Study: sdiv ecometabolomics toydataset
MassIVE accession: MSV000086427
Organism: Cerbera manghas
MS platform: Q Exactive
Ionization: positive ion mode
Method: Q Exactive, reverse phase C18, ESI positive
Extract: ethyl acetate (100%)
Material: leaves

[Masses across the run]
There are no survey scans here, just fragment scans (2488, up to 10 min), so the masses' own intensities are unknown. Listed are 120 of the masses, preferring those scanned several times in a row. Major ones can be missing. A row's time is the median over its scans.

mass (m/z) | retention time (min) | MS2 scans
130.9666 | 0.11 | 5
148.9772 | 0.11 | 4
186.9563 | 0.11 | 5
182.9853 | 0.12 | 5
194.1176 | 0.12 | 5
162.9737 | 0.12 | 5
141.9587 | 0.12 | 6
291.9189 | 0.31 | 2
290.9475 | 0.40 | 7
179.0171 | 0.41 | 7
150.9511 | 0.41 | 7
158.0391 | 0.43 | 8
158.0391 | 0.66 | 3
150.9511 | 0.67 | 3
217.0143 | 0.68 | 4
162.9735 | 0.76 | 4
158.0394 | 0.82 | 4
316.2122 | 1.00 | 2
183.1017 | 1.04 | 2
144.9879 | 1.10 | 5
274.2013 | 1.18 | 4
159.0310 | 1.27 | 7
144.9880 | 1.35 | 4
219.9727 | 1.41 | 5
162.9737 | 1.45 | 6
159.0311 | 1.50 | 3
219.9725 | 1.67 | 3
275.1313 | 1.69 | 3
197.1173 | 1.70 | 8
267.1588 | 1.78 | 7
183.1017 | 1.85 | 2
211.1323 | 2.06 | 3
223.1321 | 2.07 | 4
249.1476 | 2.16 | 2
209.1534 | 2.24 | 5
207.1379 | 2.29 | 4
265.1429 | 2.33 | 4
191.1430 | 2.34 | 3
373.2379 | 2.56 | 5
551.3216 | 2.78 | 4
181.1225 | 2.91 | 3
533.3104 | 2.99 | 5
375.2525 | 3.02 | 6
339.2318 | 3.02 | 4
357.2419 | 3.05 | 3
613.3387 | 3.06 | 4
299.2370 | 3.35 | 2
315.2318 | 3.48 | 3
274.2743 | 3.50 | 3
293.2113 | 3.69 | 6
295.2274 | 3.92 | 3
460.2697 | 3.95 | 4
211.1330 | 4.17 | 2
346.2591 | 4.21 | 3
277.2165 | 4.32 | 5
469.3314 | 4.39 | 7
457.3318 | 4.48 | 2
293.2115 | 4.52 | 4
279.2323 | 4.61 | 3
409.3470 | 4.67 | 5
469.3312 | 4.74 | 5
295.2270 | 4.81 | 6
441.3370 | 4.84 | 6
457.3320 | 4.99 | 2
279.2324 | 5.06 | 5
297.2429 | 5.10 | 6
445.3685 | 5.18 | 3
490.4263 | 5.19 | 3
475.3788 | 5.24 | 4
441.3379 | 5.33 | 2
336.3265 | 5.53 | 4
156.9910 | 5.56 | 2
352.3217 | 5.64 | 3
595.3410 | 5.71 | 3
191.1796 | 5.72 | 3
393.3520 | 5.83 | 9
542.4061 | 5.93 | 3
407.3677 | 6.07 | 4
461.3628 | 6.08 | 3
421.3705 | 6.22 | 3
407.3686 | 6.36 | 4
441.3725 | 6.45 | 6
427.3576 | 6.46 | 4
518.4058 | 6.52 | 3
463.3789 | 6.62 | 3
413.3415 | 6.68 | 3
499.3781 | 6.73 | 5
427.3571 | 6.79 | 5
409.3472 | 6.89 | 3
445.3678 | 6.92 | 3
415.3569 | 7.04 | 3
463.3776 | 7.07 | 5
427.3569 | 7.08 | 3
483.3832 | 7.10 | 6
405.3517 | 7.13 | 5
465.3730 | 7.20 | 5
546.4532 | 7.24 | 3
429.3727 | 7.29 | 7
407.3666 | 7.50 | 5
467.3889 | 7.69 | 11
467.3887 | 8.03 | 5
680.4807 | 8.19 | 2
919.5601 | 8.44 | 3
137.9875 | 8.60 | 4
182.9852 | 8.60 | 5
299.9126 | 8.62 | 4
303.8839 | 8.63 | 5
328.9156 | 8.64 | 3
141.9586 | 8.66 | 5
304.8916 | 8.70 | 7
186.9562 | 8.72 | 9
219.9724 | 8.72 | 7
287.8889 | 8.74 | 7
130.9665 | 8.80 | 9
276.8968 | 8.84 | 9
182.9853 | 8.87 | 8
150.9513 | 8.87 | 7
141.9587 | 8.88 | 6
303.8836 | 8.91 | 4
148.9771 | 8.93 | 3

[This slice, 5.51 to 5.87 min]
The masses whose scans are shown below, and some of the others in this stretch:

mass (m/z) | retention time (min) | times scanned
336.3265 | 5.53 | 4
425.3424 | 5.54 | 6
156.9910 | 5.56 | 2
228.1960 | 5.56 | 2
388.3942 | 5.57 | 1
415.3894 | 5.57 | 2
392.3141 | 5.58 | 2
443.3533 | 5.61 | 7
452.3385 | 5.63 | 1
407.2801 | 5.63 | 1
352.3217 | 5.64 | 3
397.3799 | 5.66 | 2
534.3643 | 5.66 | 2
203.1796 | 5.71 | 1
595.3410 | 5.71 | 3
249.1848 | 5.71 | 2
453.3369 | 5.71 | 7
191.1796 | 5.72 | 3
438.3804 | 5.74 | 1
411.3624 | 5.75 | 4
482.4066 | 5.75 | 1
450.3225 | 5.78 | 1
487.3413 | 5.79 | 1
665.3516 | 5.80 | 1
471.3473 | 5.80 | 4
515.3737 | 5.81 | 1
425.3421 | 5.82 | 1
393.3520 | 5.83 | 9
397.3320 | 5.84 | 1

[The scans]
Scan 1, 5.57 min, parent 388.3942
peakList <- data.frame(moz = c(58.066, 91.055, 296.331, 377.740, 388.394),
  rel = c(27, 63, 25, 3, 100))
Composition C27H50N+; not identified further. Likely class: Benzene and substituted derivatives.
Fragment ions:
388.394: C27H50N+ (precursor)
296.331: C20H42N+
91.055: C7H7+
58.066: C3H8N+

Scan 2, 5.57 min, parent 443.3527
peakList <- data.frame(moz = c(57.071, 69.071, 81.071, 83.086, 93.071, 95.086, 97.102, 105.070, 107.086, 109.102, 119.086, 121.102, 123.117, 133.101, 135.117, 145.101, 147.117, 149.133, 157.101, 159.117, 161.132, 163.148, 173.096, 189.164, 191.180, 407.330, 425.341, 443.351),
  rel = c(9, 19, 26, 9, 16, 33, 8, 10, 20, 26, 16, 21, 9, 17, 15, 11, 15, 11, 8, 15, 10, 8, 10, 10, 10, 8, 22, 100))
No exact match. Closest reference: Protopanaxatriol, CC(C)=CCCC(C)(O)C1CCC2(C)C1C(O)CC1C3(C)CCC(O)C(C)(C)C3C(O)CC12C ([M+H-2H2O]+ 441.3727), shifted by +1.9793 (+O -CH2). That gives C29H47O3+. The link is tentative.
Fragment ions:
443.351: C29H47O3+ (precursor)
425.341: C29H45O2+
407.330: C29H43O+
191.180: C14H23+
189.164: C14H21+
173.096: C12H13O+
163.148: C12H19+
161.132: C12H17+
159.117: C12H15+
157.101: C12H13+
149.133: C11H17+
123.117: C9H15+
119.086: C9H11+
109.102: C8H13+
107.086: C8H11+
105.070: C8H9+
95.086: C7H11+
93.071: C7H9+
83.086: C6H11+
81.071: C6H9+
69.071: C5H9+
57.071: C4H9+

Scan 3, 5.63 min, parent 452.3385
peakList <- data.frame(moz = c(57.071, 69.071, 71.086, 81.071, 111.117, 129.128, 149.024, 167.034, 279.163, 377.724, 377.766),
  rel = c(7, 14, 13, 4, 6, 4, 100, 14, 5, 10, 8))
Fragments with one fitting formula: 111.117 C8H15+, 71.086 C5H11+, 69.071 C5H9+, 57.071 C4H9+.

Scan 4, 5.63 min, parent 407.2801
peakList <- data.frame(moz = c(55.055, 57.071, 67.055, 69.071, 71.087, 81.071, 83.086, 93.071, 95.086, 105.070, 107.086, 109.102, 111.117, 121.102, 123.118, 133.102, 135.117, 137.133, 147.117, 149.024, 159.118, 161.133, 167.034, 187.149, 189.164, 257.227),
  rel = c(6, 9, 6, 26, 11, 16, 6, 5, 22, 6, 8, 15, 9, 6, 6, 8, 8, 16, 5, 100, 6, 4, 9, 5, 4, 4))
Candidate ion formulas, none certain: C24H39O5+, score 0.81. If right, neutral C24H38O5, [M+H]+. Under C24H39O5+: fragments: 257.227 C19H29+, 189.164 C14H21+, 187.149 C14H19+, 167.034 C8H7O4+, 161.133 C12H17+, 159.118 C12H15+, 149.024 C8H5O3+, 137.133 C10H17+, 123.118 C9H15+, 111.117 C8H15+, 109.102 C8H13+, 107.086 C8H11+, 105.070 C8H9+, 95.086 C7H11+, 93.071 C7H9+, 83.086 C6H11+, 81.071 C6H9+, 71.087 C5H11+, 69.071 C5H9+, 67.055 C5H7+, 57.071 C4H9+, 55.055 C4H7+.

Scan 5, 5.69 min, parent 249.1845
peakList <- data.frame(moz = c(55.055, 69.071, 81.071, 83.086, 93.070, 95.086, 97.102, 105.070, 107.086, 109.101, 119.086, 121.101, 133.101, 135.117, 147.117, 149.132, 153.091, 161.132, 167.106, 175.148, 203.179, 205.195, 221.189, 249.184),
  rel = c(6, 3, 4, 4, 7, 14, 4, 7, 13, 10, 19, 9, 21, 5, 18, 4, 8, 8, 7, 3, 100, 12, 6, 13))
Composition C16H25O2+; not identified further.
Fragment ions:
249.184: C16H25O2+ (precursor)
221.189: C15H25O+
205.195: C15H25+
203.179: C15H23+
167.106: C10H15O2+
161.132: C12H17+
153.091: C9H13O2+
149.132: C11H17+
119.086: C9H11+
109.101: C8H13+
107.086: C8H11+
105.070: C8H9+
97.102: C7H13+
95.086: C7H11+
93.070: C7H9+
83.086: C6H11+
81.071: C6H9+
55.055: C4H7+

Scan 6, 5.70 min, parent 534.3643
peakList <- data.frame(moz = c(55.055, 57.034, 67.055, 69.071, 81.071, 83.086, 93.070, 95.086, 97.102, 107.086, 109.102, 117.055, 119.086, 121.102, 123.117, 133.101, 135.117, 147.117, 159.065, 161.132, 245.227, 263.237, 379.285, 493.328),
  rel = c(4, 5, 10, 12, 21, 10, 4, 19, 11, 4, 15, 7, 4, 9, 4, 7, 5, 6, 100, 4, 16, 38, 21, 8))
C27H52NO9+; most likely C27H48O9 as [M+NH4]+. No structure assigned.
Fragment ions:
263.237: C18H31O+
245.227: C18H29+
161.132: C12H17+
159.065: C7H11O4+
123.117: C9H15+
119.086: C9H11+
117.055: C5H9O3+
109.102: C8H13+
97.102: C7H13+
95.086: C7H11+
93.070: C7H9+
83.086: C6H11+
81.071: C6H9+
69.071: C5H9+
67.055: C5H7+
57.034: C3H5O+

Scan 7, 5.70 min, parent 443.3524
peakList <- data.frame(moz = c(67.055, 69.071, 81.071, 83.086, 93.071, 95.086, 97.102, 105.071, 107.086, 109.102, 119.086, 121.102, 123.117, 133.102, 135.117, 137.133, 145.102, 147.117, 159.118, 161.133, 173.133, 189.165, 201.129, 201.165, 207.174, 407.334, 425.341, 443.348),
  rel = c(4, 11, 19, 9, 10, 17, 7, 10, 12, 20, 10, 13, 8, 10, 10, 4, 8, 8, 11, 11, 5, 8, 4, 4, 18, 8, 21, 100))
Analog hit: Panaxatriol | CC1(C)CCCC(C)(C2CCC3(C)C2C(O)CC2C4(C)CCC(O)C(C)(C)C4C(O)CC23C)O1 | [M+H-H2O]+ | delta -16.0313 | -CH4. That gives C29H47O3+. The formula is firmer than the structure.
Fragment ions:
425.341: C29H45O2+
407.334: C29H43O+
207.174: C14H23O+
201.165: C15H21+
189.165: C14H21+
173.133: C13H17+
161.133: C12H17+
159.118: C12H15+
123.117: C9H15+
119.086: C9H11+
109.102: C8H13+
107.086: C8H11+
105.071: C8H9+
95.086: C7H11+
93.071: C7H9+
83.086: C6H11+
81.071: C6H9+
69.071: C5H9+
67.055: C5H7+

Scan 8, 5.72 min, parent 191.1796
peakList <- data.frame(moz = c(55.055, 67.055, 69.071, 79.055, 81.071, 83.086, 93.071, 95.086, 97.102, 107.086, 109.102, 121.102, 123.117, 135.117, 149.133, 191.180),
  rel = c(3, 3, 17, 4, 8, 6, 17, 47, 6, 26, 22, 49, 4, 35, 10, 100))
Composition C14H23+; not identified further.
Fragment ions:
191.180: C14H23+ (precursor)
149.133: C11H17+
123.117: C9H15+
109.102: C8H13+
107.086: C8H11+
97.102: C7H13+
95.086: C7H11+
93.071: C7H9+
83.086: C6H11+
81.071: C6H9+
79.055: C6H7+
69.071: C5H9+
67.055: C5H7+
55.055: C4H7+

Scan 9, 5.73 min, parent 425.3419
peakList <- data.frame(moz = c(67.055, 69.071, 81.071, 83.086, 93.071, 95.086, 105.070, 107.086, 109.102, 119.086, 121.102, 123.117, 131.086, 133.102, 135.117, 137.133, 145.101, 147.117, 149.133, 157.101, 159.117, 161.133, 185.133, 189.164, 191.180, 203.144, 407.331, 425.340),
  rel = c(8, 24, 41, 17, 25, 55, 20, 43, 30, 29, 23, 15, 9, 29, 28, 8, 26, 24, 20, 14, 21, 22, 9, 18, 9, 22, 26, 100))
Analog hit: Trametenolic acid | CC(C)=CCCC(C(=O)O)C1CCC2(C)C3=C(CCC12C)C1(C)CCC(O)C(C)(C)C1CC3 | [M+H-H2O]+ | delta -14.0157 | -CH2. Ion formula C29H45O2+. The formula is firmer than the structure.
Fragment ions:
425.340: C29H45O2+ (precursor)
191.180: C14H23+
189.164: C14H21+
185.133: C14H17+
161.133: C12H17+
159.117: C12H15+
149.133: C11H17+
137.133: C10H17+
131.086: C10H11+
123.117: C9H15+
119.086: C9H11+
109.102: C8H13+
107.086: C8H11+
105.070: C8H9+
95.086: C7H11+
93.071: C7H9+
83.086: C6H11+
81.071: C6H9+
69.071: C5H9+
67.055: C5H7+

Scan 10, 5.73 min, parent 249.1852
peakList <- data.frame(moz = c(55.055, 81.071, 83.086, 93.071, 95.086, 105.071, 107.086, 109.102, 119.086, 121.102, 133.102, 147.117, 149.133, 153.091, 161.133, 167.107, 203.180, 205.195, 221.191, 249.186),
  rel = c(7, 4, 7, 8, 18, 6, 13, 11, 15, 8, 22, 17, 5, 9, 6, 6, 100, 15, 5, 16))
Composition C16H25O2+; not identified further.
Fragment ions:
249.186: C16H25O2+ (precursor)
221.191: C15H25O+
205.195: C15H25+
203.180: C15H23+
167.107: C10H15O2+
161.133: C12H17+
153.091: C9H13O2+
149.133: C11H17+
119.086: C9H11+
109.102: C8H13+
107.086: C8H11+
105.071: C8H9+
95.086: C7H11+
93.071: C7H9+
83.086: C6H11+
55.055: C4H7+

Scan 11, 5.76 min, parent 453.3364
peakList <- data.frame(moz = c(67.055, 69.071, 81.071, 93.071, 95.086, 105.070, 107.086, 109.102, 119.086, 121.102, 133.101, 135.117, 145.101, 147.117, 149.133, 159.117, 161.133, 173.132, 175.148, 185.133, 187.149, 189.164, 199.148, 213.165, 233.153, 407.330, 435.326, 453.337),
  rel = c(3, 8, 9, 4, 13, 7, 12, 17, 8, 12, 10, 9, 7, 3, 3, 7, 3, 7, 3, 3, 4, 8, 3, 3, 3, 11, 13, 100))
Composition C30H45O3+; not identified further. Likely class: Prenol lipids.
Fragment ions:
453.337: C30H45O3+ (precursor)
435.326: C30H43O2+
407.330: C29H43O+
233.153: C15H21O2+
213.165: C16H21+
199.148: C15H19+
189.164: C14H21+
187.149: C14H19+
185.133: C14H17+
175.148: C13H19+
173.132: C13H17+
161.133: C12H17+
159.117: C12H15+
149.133: C11H17+
119.086: C9H11+
109.102: C8H13+
107.086: C8H11+
105.070: C8H9+
95.086: C7H11+
93.071: C7H9+
81.071: C6H9+
69.071: C5H9+
67.055: C5H7+

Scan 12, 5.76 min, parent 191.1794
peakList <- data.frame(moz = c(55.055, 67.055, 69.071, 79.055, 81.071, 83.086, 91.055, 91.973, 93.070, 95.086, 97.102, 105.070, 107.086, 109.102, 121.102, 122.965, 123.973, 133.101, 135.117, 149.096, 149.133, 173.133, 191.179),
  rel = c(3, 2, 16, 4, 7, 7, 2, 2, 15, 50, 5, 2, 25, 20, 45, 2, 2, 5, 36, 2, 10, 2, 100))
Composition C14H23+; not identified further.
Fragment ions:
191.179: C14H23+ (precursor)
149.133: C11H17+
109.102: C8H13+
107.086: C8H11+
97.102: C7H13+
95.086: C7H11+
93.070: C7H9+
91.055: C7H7+
83.086: C6H11+
81.071: C6H9+
79.055: C6H7+
69.071: C5H9+
67.055: C5H7+
55.055: C4H7+

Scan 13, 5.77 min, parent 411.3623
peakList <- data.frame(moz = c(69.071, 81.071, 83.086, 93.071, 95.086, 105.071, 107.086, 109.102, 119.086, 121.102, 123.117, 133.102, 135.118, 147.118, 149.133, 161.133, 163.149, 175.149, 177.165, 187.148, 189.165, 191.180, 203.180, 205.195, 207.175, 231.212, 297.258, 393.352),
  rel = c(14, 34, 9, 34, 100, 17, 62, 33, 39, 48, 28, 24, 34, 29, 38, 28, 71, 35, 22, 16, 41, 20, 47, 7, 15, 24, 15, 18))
Composition C29H47O+; not identified further. Likely class: Prenol lipids.
Fragment ions:
393.352: C29H45+
297.258: C22H33+
231.212: C17H27+
207.175: C14H23O+
205.195: C15H25+
203.180: C15H23+
191.180: C14H23+
189.165: C14H21+
187.148: C14H19+
177.165: C13H21+
175.149: C13H19+
163.149: C12H19+
161.133: C12H17+
149.133: C11H17+
123.117: C9H15+
119.086: C9H11+
109.102: C8H13+
107.086: C8H11+
105.071: C8H9+
95.086: C7H11+
93.071: C7H9+
83.086: C6H11+
81.071: C6H9+
69.071: C5H9+

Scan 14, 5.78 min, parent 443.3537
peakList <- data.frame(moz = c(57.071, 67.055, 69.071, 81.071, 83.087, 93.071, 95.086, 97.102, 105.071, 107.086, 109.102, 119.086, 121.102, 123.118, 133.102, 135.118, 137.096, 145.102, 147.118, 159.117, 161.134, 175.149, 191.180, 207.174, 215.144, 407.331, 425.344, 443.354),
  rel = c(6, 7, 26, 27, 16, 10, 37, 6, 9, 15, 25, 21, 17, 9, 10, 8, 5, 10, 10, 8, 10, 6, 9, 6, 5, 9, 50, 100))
C29H47O3+; most likely C29H46O3 as [M+H]+. No structure assigned.
Fragment ions:
443.354: C29H47O3+ (precursor)
425.344: C29H45O2+
407.331: C29H43O+
215.144: C15H19O+
207.174: C14H23O+
191.180: C14H23+
175.149: C13H19+
161.134: C12H17+
159.117: C12H15+
137.096: C9H13O+
123.118: C9H15+
119.086: C9H11+
109.102: C8H13+
107.086: C8H11+
105.071: C8H9+
97.102: C7H13+
95.086: C7H11+
93.071: C7H9+
83.087: C6H11+
81.071: C6H9+
69.071: C5H9+
67.055: C5H7+
57.071: C4H9+

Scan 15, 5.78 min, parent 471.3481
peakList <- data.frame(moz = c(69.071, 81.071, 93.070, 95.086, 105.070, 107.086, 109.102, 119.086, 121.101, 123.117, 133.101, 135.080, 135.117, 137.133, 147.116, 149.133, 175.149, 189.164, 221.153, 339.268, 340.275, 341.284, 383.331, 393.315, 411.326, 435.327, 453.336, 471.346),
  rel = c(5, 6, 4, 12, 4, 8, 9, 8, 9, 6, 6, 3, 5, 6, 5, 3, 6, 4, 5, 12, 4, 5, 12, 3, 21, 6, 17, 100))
Composition C30H47O4+; not identified further.
Fragment ions:
471.346: C30H47O4+ (precursor)
453.336: C30H45O3+
435.327: C30H43O2+
411.326: C28H43O2+
393.315: C28H41O+
383.331: C27H43O+
341.284: C24H37O+
340.275: C24H36O+•
339.268: C24H35O+
221.153: C14H21O2+
189.164: C14H21+
175.149: C13H19+
149.133: C11H17+
137.133: C10H17+
135.080: C9H11O+
123.117: C9H15+
119.086: C9H11+
109.102: C8H13+
107.086: C8H11+
105.070: C8H9+
95.086: C7H11+
93.070: C7H9+
81.071: C6H9+
69.071: C5H9+

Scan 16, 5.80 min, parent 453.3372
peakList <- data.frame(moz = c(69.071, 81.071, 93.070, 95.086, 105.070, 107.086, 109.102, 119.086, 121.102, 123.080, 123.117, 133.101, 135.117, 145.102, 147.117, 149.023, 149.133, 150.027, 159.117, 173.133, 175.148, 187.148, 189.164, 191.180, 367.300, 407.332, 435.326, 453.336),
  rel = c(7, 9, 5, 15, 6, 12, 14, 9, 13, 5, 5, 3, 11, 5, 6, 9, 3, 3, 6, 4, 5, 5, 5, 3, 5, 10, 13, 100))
Composition C30H45O3+; not identified further. Likely class: Prenol lipids.
Fragment ions:
453.336: C30H45O3+ (precursor)
435.326: C30H43O2+
407.332: C29H43O+
367.300: C26H39O+
191.180: C14H23+
189.164: C14H21+
187.148: C14H19+
175.148: C13H19+
173.133: C13H17+
159.117: C12H15+
149.133: C11H17+
149.023: C8H5O3+
123.117: C9H15+
123.080: C8H11O+
119.086: C9H11+
109.102: C8H13+
107.086: C8H11+
105.070: C8H9+
95.086: C7H11+
93.070: C7H9+
81.071: C6H9+
69.071: C5H9+

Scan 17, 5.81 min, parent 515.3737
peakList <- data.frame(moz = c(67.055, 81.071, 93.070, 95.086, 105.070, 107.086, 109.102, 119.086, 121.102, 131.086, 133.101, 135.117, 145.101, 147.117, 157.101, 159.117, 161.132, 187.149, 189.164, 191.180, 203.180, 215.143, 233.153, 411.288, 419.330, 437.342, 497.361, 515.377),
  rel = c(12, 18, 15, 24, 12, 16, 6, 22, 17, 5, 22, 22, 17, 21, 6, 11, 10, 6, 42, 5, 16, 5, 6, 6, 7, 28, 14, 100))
Composition C32H51O5+; not identified further. Likely class: Prenol lipids.
Fragment ions:
515.377: C32H51O5+ (precursor)
497.361: C32H49O4+
437.342: C30H45O2+
419.330: C30H43O+
233.153: C15H21O2+
215.143: C15H19O+
203.180: C15H23+
191.180: C14H23+
189.164: C14H21+
187.149: C14H19+
161.132: C12H17+
159.117: C12H15+
157.101: C12H13+
131.086: C10H11+
119.086: C9H11+
109.102: C8H13+
107.086: C8H11+
105.070: C8H9+
95.086: C7H11+
93.070: C7H9+
81.071: C6H9+
67.055: C5H7+

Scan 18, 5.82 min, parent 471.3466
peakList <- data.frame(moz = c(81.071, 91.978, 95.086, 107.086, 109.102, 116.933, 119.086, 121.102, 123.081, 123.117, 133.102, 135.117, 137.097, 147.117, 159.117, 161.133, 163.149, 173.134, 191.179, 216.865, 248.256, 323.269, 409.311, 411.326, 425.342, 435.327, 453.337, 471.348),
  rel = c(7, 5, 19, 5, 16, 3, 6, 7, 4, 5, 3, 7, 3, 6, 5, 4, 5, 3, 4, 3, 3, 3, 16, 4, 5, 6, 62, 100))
Composition C30H47O4+; not identified further.
Fragment ions:
471.348: C30H47O4+ (precursor)
453.337: C30H45O3+
435.327: C30H43O2+
425.342: C29H45O2+
411.326: C28H43O2+
409.311: C28H41O2+
173.134: C13H17+
163.149: C12H19+
161.133: C12H17+
159.117: C12H15+
137.097: C9H13O+
123.117: C9H15+
123.081: C8H11O+
119.086: C9H11+
109.102: C8H13+
107.086: C8H11+
95.086: C7H11+
81.071: C6H9+

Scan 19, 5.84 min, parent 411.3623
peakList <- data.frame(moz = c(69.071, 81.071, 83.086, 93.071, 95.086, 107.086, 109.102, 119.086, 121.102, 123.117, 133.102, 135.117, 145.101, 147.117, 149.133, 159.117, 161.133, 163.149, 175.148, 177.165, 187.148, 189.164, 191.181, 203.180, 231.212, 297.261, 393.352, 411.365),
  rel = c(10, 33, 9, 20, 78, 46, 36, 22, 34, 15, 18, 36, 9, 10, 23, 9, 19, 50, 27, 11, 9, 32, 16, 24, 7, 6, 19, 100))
Composition C29H47O+; not identified further. Likely class: Prenol lipids.
Fragment ions:
411.365: C29H47O+ (precursor)
393.352: C29H45+
297.261: C22H33+
231.212: C17H27+
203.180: C15H23+
191.181: C14H23+
189.164: C14H21+
187.148: C14H19+
177.165: C13H21+
175.148: C13H19+
163.149: C12H19+
161.133: C12H17+
159.117: C12H15+
149.133: C11H17+
123.117: C9H15+
119.086: C9H11+
109.102: C8H13+
107.086: C8H11+
95.086: C7H11+
93.071: C7H9+
83.086: C6H11+
81.071: C6H9+
69.071: C5H9+

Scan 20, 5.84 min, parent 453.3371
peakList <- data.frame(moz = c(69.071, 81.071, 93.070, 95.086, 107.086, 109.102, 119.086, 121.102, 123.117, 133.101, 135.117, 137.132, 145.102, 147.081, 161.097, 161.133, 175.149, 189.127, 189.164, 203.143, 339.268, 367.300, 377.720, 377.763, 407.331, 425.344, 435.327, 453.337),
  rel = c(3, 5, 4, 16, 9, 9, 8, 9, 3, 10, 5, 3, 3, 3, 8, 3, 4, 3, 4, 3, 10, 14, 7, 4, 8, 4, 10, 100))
Composition C30H45O3+; not identified further.
Fragment ions:
453.337: C30H45O3+ (precursor)
435.327: C30H43O2+
425.344: C29H45O2+
407.331: C29H43O+
367.300: C26H39O+
339.268: C24H35O+
203.143: C14H19O+
189.164: C14H21+
189.127: C13H17O+
175.149: C13H19+
161.133: C12H17+
161.097: C11H13O+
147.081: C10H11O+
137.132: C10H17+
123.117: C9H15+
119.086: C9H11+
109.102: C8H13+
107.086: C8H11+
95.086: C7H11+
93.070: C7H9+
81.071: C6H9+
69.071: C5H9+

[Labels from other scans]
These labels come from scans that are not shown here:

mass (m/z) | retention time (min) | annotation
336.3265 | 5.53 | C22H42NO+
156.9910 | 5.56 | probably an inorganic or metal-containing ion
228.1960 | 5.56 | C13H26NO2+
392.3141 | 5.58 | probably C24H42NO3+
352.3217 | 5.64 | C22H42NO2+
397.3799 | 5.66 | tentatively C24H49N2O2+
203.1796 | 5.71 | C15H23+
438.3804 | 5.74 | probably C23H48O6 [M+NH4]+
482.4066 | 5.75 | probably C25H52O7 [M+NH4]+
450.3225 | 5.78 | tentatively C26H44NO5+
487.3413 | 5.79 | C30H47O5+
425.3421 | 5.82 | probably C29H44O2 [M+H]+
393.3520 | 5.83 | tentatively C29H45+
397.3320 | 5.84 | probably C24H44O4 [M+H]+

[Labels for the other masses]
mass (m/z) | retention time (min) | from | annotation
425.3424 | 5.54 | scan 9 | C29H45O2+
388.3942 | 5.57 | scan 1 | C27H50N+
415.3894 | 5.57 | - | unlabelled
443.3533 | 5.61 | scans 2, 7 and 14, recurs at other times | probably C29H46O3 [M+H]+ (perhaps background, or a peak's tail)
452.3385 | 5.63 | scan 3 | unlabelled
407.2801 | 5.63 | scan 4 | unlabelled
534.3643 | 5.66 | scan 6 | probably C27H48O9 [M+NH4]+
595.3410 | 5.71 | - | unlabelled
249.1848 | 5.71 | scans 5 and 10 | C16H25O2+
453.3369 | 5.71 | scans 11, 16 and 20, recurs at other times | C30H45O3+ (perhaps background, or a peak's tail)
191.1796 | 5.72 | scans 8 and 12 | C14H23+
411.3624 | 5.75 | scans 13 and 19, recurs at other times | C29H47O+ (perhaps background, or a peak's tail)
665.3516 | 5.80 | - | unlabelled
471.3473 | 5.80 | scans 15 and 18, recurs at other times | C30H47O4+ (perhaps background, or a peak's tail)
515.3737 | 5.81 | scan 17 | C32H51O5+